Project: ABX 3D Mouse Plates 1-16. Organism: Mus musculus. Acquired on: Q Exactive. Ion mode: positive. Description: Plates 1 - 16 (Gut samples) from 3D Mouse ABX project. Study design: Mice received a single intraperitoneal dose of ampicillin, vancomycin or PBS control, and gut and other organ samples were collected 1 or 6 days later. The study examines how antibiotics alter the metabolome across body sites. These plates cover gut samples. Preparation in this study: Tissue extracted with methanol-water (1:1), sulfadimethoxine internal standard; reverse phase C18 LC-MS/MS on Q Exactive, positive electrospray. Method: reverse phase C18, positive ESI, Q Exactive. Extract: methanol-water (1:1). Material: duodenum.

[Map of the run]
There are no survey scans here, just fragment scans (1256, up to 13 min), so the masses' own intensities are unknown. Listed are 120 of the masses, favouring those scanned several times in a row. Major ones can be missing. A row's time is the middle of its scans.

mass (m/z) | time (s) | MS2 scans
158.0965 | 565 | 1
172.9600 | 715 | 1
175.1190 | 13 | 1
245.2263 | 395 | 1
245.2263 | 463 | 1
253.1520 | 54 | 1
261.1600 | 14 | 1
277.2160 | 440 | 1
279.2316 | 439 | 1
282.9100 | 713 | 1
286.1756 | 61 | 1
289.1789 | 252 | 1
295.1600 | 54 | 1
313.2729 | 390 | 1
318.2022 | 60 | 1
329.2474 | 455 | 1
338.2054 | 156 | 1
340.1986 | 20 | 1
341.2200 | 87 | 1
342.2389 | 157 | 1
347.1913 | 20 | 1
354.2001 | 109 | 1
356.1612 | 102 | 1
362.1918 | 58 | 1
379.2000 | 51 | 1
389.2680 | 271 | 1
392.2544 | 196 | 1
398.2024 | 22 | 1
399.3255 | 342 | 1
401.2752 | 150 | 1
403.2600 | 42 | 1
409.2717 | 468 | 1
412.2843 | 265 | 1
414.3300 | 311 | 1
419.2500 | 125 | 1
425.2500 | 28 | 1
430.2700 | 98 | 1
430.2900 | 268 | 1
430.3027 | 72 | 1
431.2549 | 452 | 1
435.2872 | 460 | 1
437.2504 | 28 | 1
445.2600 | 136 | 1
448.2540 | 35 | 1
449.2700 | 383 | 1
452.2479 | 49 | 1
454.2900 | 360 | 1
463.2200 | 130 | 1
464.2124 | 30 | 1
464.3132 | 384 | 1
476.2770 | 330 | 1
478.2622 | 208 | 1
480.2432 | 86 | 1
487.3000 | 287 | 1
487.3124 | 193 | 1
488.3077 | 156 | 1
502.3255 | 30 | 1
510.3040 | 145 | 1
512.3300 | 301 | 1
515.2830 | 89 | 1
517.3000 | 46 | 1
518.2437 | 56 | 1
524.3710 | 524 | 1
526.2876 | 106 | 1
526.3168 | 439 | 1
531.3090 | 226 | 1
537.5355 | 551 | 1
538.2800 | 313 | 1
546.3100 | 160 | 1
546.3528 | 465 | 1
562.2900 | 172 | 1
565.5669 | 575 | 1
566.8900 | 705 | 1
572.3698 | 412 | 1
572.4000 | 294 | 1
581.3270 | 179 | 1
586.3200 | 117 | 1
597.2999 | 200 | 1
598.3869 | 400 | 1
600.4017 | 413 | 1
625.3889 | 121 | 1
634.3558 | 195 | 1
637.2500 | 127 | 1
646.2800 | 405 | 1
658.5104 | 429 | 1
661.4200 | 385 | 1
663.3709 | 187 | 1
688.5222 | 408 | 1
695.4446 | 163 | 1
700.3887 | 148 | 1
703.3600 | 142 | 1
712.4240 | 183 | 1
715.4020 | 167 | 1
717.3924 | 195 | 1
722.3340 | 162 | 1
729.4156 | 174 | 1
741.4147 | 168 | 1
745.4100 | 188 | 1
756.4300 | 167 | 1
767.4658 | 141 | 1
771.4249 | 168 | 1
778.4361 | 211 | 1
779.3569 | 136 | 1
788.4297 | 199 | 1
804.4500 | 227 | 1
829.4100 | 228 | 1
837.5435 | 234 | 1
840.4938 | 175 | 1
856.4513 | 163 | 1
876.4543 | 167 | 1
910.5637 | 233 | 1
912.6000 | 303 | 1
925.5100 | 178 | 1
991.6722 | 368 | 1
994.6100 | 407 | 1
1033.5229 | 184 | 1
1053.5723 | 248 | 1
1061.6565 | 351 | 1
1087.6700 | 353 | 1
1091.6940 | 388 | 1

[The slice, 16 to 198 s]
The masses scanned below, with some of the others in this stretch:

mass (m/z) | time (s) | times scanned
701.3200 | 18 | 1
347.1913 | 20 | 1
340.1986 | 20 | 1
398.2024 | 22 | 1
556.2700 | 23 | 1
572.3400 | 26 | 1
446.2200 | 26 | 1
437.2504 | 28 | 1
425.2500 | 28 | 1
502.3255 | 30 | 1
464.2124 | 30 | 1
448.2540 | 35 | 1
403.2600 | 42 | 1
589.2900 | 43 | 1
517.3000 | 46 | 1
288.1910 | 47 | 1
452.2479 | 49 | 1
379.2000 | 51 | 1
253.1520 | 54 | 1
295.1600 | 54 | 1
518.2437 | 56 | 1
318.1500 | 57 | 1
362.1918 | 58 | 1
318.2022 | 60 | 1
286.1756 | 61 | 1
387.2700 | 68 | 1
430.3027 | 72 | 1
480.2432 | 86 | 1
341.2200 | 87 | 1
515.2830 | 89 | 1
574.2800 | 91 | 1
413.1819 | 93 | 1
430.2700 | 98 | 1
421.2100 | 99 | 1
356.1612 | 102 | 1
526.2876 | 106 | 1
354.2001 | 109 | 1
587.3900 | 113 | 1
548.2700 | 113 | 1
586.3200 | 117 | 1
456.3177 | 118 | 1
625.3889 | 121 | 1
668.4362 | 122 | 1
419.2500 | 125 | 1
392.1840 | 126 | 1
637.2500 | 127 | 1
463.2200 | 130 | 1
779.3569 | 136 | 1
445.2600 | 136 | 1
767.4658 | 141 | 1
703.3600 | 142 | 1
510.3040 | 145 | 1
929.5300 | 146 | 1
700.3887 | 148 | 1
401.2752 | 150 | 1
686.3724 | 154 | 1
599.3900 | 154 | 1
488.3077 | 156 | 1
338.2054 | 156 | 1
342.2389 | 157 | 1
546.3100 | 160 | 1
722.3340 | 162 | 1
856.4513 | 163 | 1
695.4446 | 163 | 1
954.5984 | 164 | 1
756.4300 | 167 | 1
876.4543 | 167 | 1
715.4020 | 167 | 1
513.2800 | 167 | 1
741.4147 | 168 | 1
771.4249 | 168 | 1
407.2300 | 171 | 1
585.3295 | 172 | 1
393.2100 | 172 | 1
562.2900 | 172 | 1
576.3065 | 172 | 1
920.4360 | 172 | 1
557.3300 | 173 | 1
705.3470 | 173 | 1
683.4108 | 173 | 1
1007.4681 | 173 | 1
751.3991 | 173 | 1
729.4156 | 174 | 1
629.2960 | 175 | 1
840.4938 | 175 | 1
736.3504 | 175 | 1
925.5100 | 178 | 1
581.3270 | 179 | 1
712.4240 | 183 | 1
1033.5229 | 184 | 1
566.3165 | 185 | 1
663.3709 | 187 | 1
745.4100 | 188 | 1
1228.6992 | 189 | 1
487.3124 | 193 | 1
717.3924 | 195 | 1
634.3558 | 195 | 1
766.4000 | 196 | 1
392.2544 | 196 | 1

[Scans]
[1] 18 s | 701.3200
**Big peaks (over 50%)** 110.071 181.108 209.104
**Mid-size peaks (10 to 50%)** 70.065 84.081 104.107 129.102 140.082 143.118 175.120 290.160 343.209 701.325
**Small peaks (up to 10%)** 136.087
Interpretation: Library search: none. Tentative formulas, best first: C26H49N6O16+ 0.69. The first would be C26H48N6O16 as [M+H]+. Under C26H49N6O16+: fragment formulas: 209.104 C9H13N4O2+, 110.071 C5H8N3+.

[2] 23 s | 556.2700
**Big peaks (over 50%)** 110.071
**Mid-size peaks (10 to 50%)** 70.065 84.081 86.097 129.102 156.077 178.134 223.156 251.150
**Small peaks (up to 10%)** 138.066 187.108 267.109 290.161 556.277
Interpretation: Likely formula C23H37N7O9 ([M+H]+, ion C23H38N7O9+). This scan alone may not settle the call. Estimated probability 0.79.

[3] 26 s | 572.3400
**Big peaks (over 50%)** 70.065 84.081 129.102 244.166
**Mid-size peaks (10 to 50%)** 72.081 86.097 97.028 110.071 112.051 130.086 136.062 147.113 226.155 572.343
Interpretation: Tentative composition C25H46N7O8+. Estimated probability 0.54.

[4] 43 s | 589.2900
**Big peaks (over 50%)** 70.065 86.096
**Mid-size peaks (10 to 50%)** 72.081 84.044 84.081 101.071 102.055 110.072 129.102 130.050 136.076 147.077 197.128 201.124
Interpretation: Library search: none. No confident formula. By mass alone: 86.096 C5H12N+, 84.081 C5H10N+, 84.044 C4H6NO+, 72.081 C4H10N+, 70.065 C4H8N+. Possible markers: 86.096 (leucine or isoleucine immonium), 84.081 (lysine or pipecolate immonium), 84.044 (glutamate or glutamine fragment).

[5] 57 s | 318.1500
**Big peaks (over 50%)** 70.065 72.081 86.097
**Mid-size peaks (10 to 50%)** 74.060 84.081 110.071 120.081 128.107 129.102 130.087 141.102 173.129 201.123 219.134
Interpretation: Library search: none. Tentative formulas, best first: C18H21FNO3+ 0.11. By mass alone: 173.129 C8H17N2O2+, 141.102 C7H13N2O+, 86.097 C5H12N+, 72.081 C4H10N+, 70.065 C4H8N+. Possible markers: 86.097 (leucine or isoleucine immonium), 70.065 (proline immonium).

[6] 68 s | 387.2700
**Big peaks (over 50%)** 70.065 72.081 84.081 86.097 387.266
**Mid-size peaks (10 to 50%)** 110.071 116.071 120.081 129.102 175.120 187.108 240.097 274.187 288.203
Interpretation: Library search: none. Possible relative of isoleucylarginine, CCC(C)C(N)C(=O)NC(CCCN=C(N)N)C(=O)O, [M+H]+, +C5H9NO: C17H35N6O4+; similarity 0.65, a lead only. No confident formula. By mass alone: 110.071 C5H8N3+, 86.097 C5H12N+, 84.081 C5H10N+, 72.081 C4H10N+, 70.065 C4H8N+. Possible markers: 110.071 (histidine immonium), 86.097 (leucine or isoleucine immonium), 84.081 (lysine or pipecolate immonium).

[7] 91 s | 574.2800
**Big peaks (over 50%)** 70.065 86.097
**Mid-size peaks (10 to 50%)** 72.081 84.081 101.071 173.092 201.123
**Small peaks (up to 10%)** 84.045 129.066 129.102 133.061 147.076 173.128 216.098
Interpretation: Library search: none. No confident formula. By mass alone: 173.092 C7H13N2O3+, 101.071 C4H9N2O+, 86.097 C5H12N+, 72.081 C4H10N+, 70.065 C4H8N+. Possible markers: 86.097 (leucine or isoleucine immonium), 70.065 (proline immonium).

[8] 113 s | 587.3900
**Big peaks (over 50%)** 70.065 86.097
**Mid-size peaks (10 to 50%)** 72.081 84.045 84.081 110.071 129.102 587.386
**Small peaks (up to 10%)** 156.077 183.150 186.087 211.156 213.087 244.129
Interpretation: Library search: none. No confident formula. By mass alone: 110.071 C5H8N3+, 86.097 C5H12N+, 84.081 C5H10N+, 72.081 C4H10N+, 70.065 C4H8N+. Possible markers: 86.097 (leucine or isoleucine immonium), 84.081 (lysine or pipecolate immonium), 70.065 (proline immonium).

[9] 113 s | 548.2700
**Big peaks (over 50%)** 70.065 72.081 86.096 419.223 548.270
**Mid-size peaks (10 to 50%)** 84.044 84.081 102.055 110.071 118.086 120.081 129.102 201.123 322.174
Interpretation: Tentative composition C26H38N5O8+. Another ion of the same compound would help confirm this. Estimated probability 0.68.

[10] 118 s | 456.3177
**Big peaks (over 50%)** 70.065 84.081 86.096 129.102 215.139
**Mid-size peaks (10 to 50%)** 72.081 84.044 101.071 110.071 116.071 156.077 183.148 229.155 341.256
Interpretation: Likely formula C22H41N5O5 ([M+H]+, ion C22H42N5O5+). This scan alone may not settle the call. Estimated probability 0.87.

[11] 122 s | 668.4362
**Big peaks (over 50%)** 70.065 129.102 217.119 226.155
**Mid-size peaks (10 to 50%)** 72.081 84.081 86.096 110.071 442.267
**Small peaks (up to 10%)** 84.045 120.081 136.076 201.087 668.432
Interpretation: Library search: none. No confident formula. By mass alone: 110.071 C5H8N3+, 86.096 C5H12N+, 84.081 C5H10N+, 72.081 C4H10N+, 70.065 C4H8N+. Possible markers: 86.096 (leucine or isoleucine immonium), 70.065 (proline immonium).

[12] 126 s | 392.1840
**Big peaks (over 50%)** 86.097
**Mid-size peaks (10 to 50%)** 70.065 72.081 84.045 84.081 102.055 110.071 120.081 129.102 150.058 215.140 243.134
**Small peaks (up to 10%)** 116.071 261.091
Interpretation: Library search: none. No confident formula. By mass alone: 120.081 C8H10N+, 110.071 C5H8N3+, 86.097 C5H12N+, 72.081 C4H10N+, 70.065 C4H8N+. Possible markers: 120.081 (phenylalanine immonium), 86.097 (leucine or isoleucine immonium), 70.065 (proline immonium).

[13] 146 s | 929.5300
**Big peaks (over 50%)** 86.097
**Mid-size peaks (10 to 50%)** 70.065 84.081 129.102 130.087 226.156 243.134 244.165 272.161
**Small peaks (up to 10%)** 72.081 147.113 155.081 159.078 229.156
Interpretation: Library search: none. No confident formula. By mass alone: 147.113 C6H15N2O2+, 130.087 C6H12NO2+, 86.097 C5H12N+, 84.081 C5H10N+, 70.065 C4H8N+. Possible markers: 86.097 (leucine or isoleucine immonium), 70.065 (proline immonium).

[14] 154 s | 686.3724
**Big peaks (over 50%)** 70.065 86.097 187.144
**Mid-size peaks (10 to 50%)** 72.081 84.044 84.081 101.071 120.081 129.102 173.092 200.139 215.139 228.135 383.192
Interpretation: Assigned product ions: 86.097 C5H12N+, 70.065 C4H8N+. Likely formula C30H51N7O11 ([M+H]+, ion C30H52N7O11+). Estimated probability 0.85.

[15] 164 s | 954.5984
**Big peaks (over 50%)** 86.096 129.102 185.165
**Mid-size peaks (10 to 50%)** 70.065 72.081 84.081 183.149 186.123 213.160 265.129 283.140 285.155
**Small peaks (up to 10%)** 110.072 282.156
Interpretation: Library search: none. No confident formula. By mass alone: 110.072 C5H8N3+, 86.096 C5H12N+, 84.081 C5H10N+, 72.081 C4H10N+, 70.065 C4H8N+. Possible markers: 86.096 (leucine or isoleucine immonium), 84.081 (lysine or pipecolate immonium), 70.065 (proline immonium).

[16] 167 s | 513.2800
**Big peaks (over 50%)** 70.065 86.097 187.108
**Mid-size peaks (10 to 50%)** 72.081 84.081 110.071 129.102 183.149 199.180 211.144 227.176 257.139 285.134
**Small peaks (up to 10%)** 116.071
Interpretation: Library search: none. Tentative formulas, best first: C25H41N2O9+ 0.48. By mass alone: 110.071 C5H8N3+, 86.097 C5H12N+, 84.081 C5H10N+, 72.081 C4H10N+, 70.065 C4H8N+. Possible markers: 110.071 (histidine immonium), 86.097 (leucine or isoleucine immonium), 70.065 (proline immonium).

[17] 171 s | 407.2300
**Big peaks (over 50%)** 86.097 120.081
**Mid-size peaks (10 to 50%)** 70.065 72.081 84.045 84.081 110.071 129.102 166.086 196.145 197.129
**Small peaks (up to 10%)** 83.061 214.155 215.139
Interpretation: Assigned product ions: 120.081 C8H10N+, 86.097 C5H12N+, 70.065 C4H8N+. [M+H]+ of C20H30N4O5; a weak lead is Gln-Ile-Phe, CCC(C)C(NC(=O)C(N)CCC(N)=O)C(=O)NC(Cc1ccccc1)C(=O)O or something close to it. Estimated probability 0.52.
Chance of each structure for C20H30N4O5 [M+H]+: Gln-Ile-Phe, CCC(C)C(NC(=O)C(N)CCC(N)=O)C(=O)NC(Cc1ccccc1)C(=O)O: 0.26 | Gln-Leu-Phe, CC(C)CC(NC(=O)C(N)CCC(N)=O)C(=O)NC(Cc1ccccc1)C(=O)O: 0.08 | not listed: 0.66

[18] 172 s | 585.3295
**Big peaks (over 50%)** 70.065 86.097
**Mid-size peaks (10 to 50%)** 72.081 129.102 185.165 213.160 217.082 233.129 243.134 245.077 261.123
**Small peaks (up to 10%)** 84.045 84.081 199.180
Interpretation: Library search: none. Tentative formulas, best first: C29H50N2O8P+ 0.11. By mass alone: 86.097 C5H12N+, 84.081 C5H10N+, 84.045 C4H6NO+, 72.081 C4H10N+, 70.065 C4H8N+. Possible markers: 86.097 (leucine or isoleucine immonium), 70.065 (proline immonium).

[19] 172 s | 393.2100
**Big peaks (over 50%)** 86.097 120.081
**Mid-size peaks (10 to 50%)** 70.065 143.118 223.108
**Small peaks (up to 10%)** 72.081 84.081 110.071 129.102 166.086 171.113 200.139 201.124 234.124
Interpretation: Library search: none. Tentative formulas, best first: C14H29N6O7+ 0.09. By mass alone: 143.118 C7H15N2O+, 120.081 C8H10N+, 86.097 C5H12N+, 72.081 C4H10N+, 70.065 C4H8N+. Possible markers: 120.081 (phenylalanine immonium), 86.097 (leucine or isoleucine immonium), 70.065 (proline immonium).

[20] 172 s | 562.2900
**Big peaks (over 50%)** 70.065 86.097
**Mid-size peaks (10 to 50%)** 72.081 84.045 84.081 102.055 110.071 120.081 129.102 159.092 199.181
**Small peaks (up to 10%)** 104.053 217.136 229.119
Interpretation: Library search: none. No confident formula. By mass alone: 120.081 C8H10N+, 86.097 C5H12N+, 84.081 C5H10N+, 72.081 C4H10N+, 70.065 C4H8N+. Possible markers: 120.081 (phenylalanine immonium), 86.097 (leucine or isoleucine immonium), 84.081 (lysine or pipecolate immonium).

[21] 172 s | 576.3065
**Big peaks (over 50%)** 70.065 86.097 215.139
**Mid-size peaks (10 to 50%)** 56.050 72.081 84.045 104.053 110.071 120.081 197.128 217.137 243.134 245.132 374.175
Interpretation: Fragments: 215.139 C10H19N2O3+, 104.053 C4H10NS+, 86.097 C5H12N+, 70.065 C4H8N+. Tentative composition C25H46N5O8S+. Estimated probability 0.75.

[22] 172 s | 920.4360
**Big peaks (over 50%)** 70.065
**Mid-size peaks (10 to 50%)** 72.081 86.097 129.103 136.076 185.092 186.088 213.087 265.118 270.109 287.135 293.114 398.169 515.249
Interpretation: Fragments: 86.097 C5H12N+, 70.065 C4H8N+. Likely formula C41H61N9O15 ([M+H]+, ion C41H62N9O15+). Estimated probability 0.90. Likely class: Polypeptides.

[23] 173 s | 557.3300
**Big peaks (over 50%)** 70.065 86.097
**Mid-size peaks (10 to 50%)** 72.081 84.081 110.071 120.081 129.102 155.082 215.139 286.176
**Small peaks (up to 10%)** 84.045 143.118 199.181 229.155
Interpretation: Tentative composition C25H45N6O8+. This scan alone may not settle the call. Estimated probability 0.71.

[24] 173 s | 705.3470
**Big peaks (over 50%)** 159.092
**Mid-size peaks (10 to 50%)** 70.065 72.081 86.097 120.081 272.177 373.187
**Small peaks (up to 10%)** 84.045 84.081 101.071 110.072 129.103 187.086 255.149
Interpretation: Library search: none. No confident formula. By mass alone: 159.092 C10H11N2+, 120.081 C8H10N+, 86.097 C5H12N+, 72.081 C4H10N+, 70.065 C4H8N+. Possible markers: 159.092 (tryptophan immonium), 86.097 (leucine or isoleucine immonium), 70.065 (proline immonium).

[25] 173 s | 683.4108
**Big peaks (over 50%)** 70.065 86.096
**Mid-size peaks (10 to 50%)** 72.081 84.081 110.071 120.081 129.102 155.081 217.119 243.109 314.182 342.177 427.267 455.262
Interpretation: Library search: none. No confident formula. By mass alone: 155.081 C7H11N2O2+, 86.096 C5H12N+, 84.081 C5H10N+, 72.081 C4H10N+, 70.065 C4H8N+. Possible markers: 86.096 (leucine or isoleucine immonium), 84.081 (lysine or pipecolate immonium), 70.065 (proline immonium).

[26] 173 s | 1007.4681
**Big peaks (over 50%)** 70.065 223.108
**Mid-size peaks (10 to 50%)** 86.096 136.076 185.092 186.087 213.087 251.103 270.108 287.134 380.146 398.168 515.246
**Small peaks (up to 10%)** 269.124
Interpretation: Fragments: 251.103 C12H15N2O4+, 223.108 C11H15N2O3+, 213.087 C9H13N2O4+, 185.092 C8H13N2O3+, 136.076 C8H10NO+, 70.065 C4H8N+. Tentative composition C44H67N10O17+. Estimated probability 0.69.

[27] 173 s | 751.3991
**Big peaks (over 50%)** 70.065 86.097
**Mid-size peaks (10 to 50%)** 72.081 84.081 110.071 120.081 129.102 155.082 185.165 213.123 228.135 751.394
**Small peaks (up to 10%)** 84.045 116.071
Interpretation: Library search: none. No confident formula. By mass alone: 120.081 C8H10N+, 86.097 C5H12N+, 84.081 C5H10N+, 72.081 C4H10N+, 70.065 C4H8N+. Possible markers: 120.081 (phenylalanine immonium), 86.097 (leucine or isoleucine immonium), 84.081 (lysine or pipecolate immonium).

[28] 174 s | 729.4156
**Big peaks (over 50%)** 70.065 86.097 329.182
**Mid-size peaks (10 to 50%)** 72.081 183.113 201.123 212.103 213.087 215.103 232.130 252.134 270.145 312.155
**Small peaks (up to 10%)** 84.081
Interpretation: Assigned ions: 270.145 C12H20N3O4+, 212.103 C9H14N3O3+, 86.097 C5H12N+, 70.065 C4H8N+. Tentative composition C32H57N8O11+. Estimated probability 0.61.

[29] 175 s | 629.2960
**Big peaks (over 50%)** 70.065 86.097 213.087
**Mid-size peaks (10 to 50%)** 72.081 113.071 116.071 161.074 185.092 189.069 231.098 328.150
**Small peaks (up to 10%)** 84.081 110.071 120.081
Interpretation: Fragments: 213.087 C9H13N2O4+, 86.097 C5H12N+, 70.065 C4H8N+. Tentative composition C27H45N6O9S+. Estimated probability 0.83.

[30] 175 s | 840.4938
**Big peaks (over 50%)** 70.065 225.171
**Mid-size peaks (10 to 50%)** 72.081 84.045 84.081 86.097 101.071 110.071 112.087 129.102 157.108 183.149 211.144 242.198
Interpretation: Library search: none. No confident formula. By mass alone: 157.108 C6H13N4O+, 112.087 C5H10N3+, 101.071 C4H9N2O+, 86.097 C5H12N+, 70.065 C4H8N+. Possible markers: 86.097 (leucine or isoleucine immonium), 70.065 (proline immonium).

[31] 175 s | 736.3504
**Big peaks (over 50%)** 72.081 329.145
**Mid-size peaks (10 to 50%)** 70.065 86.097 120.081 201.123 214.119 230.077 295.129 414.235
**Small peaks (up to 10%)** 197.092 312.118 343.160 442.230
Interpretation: Likely formula C33H49N7O12 ([M+H]+, ion C33H50N7O12+). Estimated probability 0.72.
Chance of each structure for C33H49N7O12 [M+H]+: CCC(C)C(NC(=O)C(CC(=O)O)NC(=O)C(CC(N)=O)NC(=O)C(N)C(C)C)C(=O)NC(Cc1ccccc1)C(=O)NC(CCC(=O)O)C(=O)O (in silico): 0.10 | not listed: 0.90

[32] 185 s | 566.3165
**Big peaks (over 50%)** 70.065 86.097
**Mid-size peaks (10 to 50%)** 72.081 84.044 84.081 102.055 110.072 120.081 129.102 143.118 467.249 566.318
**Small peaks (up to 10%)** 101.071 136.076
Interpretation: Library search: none. No confident formula. By mass alone: 120.081 C8H10N+, 86.097 C5H12N+, 84.044 C4H6NO+, 72.081 C4H10N+, 70.065 C4H8N+. Possible markers: 120.081 (phenylalanine immonium), 86.097 (leucine or isoleucine immonium), 84.044 (glutamate or glutamine fragment).

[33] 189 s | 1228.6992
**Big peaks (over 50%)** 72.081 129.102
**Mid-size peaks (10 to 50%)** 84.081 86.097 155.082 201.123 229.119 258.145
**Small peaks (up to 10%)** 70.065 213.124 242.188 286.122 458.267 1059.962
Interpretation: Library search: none. No confident formula. By mass alone: 155.082 C7H11N2O2+, 86.097 C5H12N+, 84.081 C5H10N+, 72.081 C4H10N+, 70.065 C4H8N+. Possible markers: 84.081 (lysine or pipecolate immonium).

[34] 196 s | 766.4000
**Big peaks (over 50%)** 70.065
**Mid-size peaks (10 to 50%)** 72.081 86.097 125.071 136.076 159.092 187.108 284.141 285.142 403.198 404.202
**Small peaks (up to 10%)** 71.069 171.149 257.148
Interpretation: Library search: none. No confident formula. By mass alone: 136.076 C8H10NO+, 125.071 C6H9N2O+, 86.097 C5H12N+, 72.081 C4H10N+, 70.065 C4H8N+. Possible markers: 136.076 (tyrosine immonium), 86.097 (leucine or isoleucine immonium), 70.065 (proline immonium).

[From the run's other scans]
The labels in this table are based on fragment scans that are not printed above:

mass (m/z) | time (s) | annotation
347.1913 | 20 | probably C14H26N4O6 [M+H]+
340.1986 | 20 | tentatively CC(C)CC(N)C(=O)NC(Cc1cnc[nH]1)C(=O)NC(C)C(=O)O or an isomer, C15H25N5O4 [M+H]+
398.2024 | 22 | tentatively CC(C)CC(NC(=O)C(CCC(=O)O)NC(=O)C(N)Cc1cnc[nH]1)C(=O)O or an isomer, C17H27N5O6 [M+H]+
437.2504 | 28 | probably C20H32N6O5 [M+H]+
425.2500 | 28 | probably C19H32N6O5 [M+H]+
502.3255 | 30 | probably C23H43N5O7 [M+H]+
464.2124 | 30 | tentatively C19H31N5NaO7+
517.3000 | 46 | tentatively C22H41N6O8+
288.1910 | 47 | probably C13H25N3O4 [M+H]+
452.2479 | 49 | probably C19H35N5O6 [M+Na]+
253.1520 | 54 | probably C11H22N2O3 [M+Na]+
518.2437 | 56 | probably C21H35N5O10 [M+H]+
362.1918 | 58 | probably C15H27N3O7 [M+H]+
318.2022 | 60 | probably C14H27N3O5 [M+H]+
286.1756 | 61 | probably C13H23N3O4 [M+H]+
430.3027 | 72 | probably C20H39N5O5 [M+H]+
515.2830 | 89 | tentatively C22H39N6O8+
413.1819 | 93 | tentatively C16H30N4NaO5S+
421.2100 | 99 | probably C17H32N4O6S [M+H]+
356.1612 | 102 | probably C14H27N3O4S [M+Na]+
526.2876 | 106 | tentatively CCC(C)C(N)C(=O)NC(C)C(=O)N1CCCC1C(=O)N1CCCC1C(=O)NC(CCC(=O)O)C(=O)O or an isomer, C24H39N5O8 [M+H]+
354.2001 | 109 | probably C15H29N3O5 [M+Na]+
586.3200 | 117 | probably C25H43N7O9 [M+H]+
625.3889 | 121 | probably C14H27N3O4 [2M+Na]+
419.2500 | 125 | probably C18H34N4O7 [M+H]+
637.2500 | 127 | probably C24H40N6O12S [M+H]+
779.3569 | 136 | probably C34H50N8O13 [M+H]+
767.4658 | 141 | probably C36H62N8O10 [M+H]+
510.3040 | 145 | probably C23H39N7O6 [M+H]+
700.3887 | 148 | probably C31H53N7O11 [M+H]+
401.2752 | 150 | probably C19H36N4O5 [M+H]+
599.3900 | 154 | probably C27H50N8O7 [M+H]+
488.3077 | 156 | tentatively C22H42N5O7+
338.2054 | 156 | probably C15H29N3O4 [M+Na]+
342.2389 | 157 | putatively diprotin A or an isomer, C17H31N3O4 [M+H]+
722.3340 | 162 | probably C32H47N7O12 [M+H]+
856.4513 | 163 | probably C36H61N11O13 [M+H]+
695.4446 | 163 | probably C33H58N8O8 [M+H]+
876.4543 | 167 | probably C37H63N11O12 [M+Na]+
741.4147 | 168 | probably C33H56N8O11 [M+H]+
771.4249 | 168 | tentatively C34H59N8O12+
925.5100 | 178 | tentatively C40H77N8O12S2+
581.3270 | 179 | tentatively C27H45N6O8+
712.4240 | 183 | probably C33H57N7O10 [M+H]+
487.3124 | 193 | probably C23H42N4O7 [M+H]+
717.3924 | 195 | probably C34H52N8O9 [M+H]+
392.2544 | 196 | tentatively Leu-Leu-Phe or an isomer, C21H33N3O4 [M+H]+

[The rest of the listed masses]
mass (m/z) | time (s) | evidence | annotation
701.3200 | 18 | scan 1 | unknown
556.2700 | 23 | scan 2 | probably C23H37N7O9 [M+H]+
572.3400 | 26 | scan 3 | tentatively C25H46N7O8+
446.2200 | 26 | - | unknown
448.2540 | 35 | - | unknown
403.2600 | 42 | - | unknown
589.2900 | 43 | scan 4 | unknown
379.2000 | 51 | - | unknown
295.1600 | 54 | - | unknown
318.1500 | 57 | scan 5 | unknown
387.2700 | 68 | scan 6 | unknown
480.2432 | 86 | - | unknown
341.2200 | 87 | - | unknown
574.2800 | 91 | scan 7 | unknown
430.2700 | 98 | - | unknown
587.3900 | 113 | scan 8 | unknown
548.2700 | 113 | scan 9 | tentatively C26H38N5O8+
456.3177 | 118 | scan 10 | probably C22H41N5O5 [M+H]+
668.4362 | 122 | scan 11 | unknown
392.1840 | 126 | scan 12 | unknown
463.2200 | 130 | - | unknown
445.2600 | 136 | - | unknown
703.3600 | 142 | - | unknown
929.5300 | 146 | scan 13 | unknown
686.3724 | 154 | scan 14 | probably C30H51N7O11 [M+H]+
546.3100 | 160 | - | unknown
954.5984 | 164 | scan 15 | unknown
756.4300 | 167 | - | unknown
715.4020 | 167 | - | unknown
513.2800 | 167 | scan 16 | unknown
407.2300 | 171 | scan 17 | tentatively Gln-Ile-Phe or an isomer, C20H30N4O5 [M+H]+
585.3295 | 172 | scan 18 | unknown
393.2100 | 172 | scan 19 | unknown
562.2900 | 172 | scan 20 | unknown
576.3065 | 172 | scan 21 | tentatively C25H46N5O8S+
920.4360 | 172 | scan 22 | probably C41H61N9O15 [M+H]+
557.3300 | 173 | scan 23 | tentatively C25H45N6O8+
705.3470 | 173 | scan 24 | unknown
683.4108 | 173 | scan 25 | unknown
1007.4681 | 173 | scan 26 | tentatively C44H67N10O17+
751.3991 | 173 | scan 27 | unknown
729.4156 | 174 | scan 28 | tentatively C32H57N8O11+
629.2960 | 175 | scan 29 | tentatively C27H45N6O9S+
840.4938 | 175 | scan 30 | unknown
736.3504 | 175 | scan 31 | probably C33H49N7O12 [M+H]+
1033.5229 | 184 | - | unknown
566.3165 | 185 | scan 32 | unknown
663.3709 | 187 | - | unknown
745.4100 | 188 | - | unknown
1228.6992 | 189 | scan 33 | unknown
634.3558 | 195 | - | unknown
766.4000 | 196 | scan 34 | unknown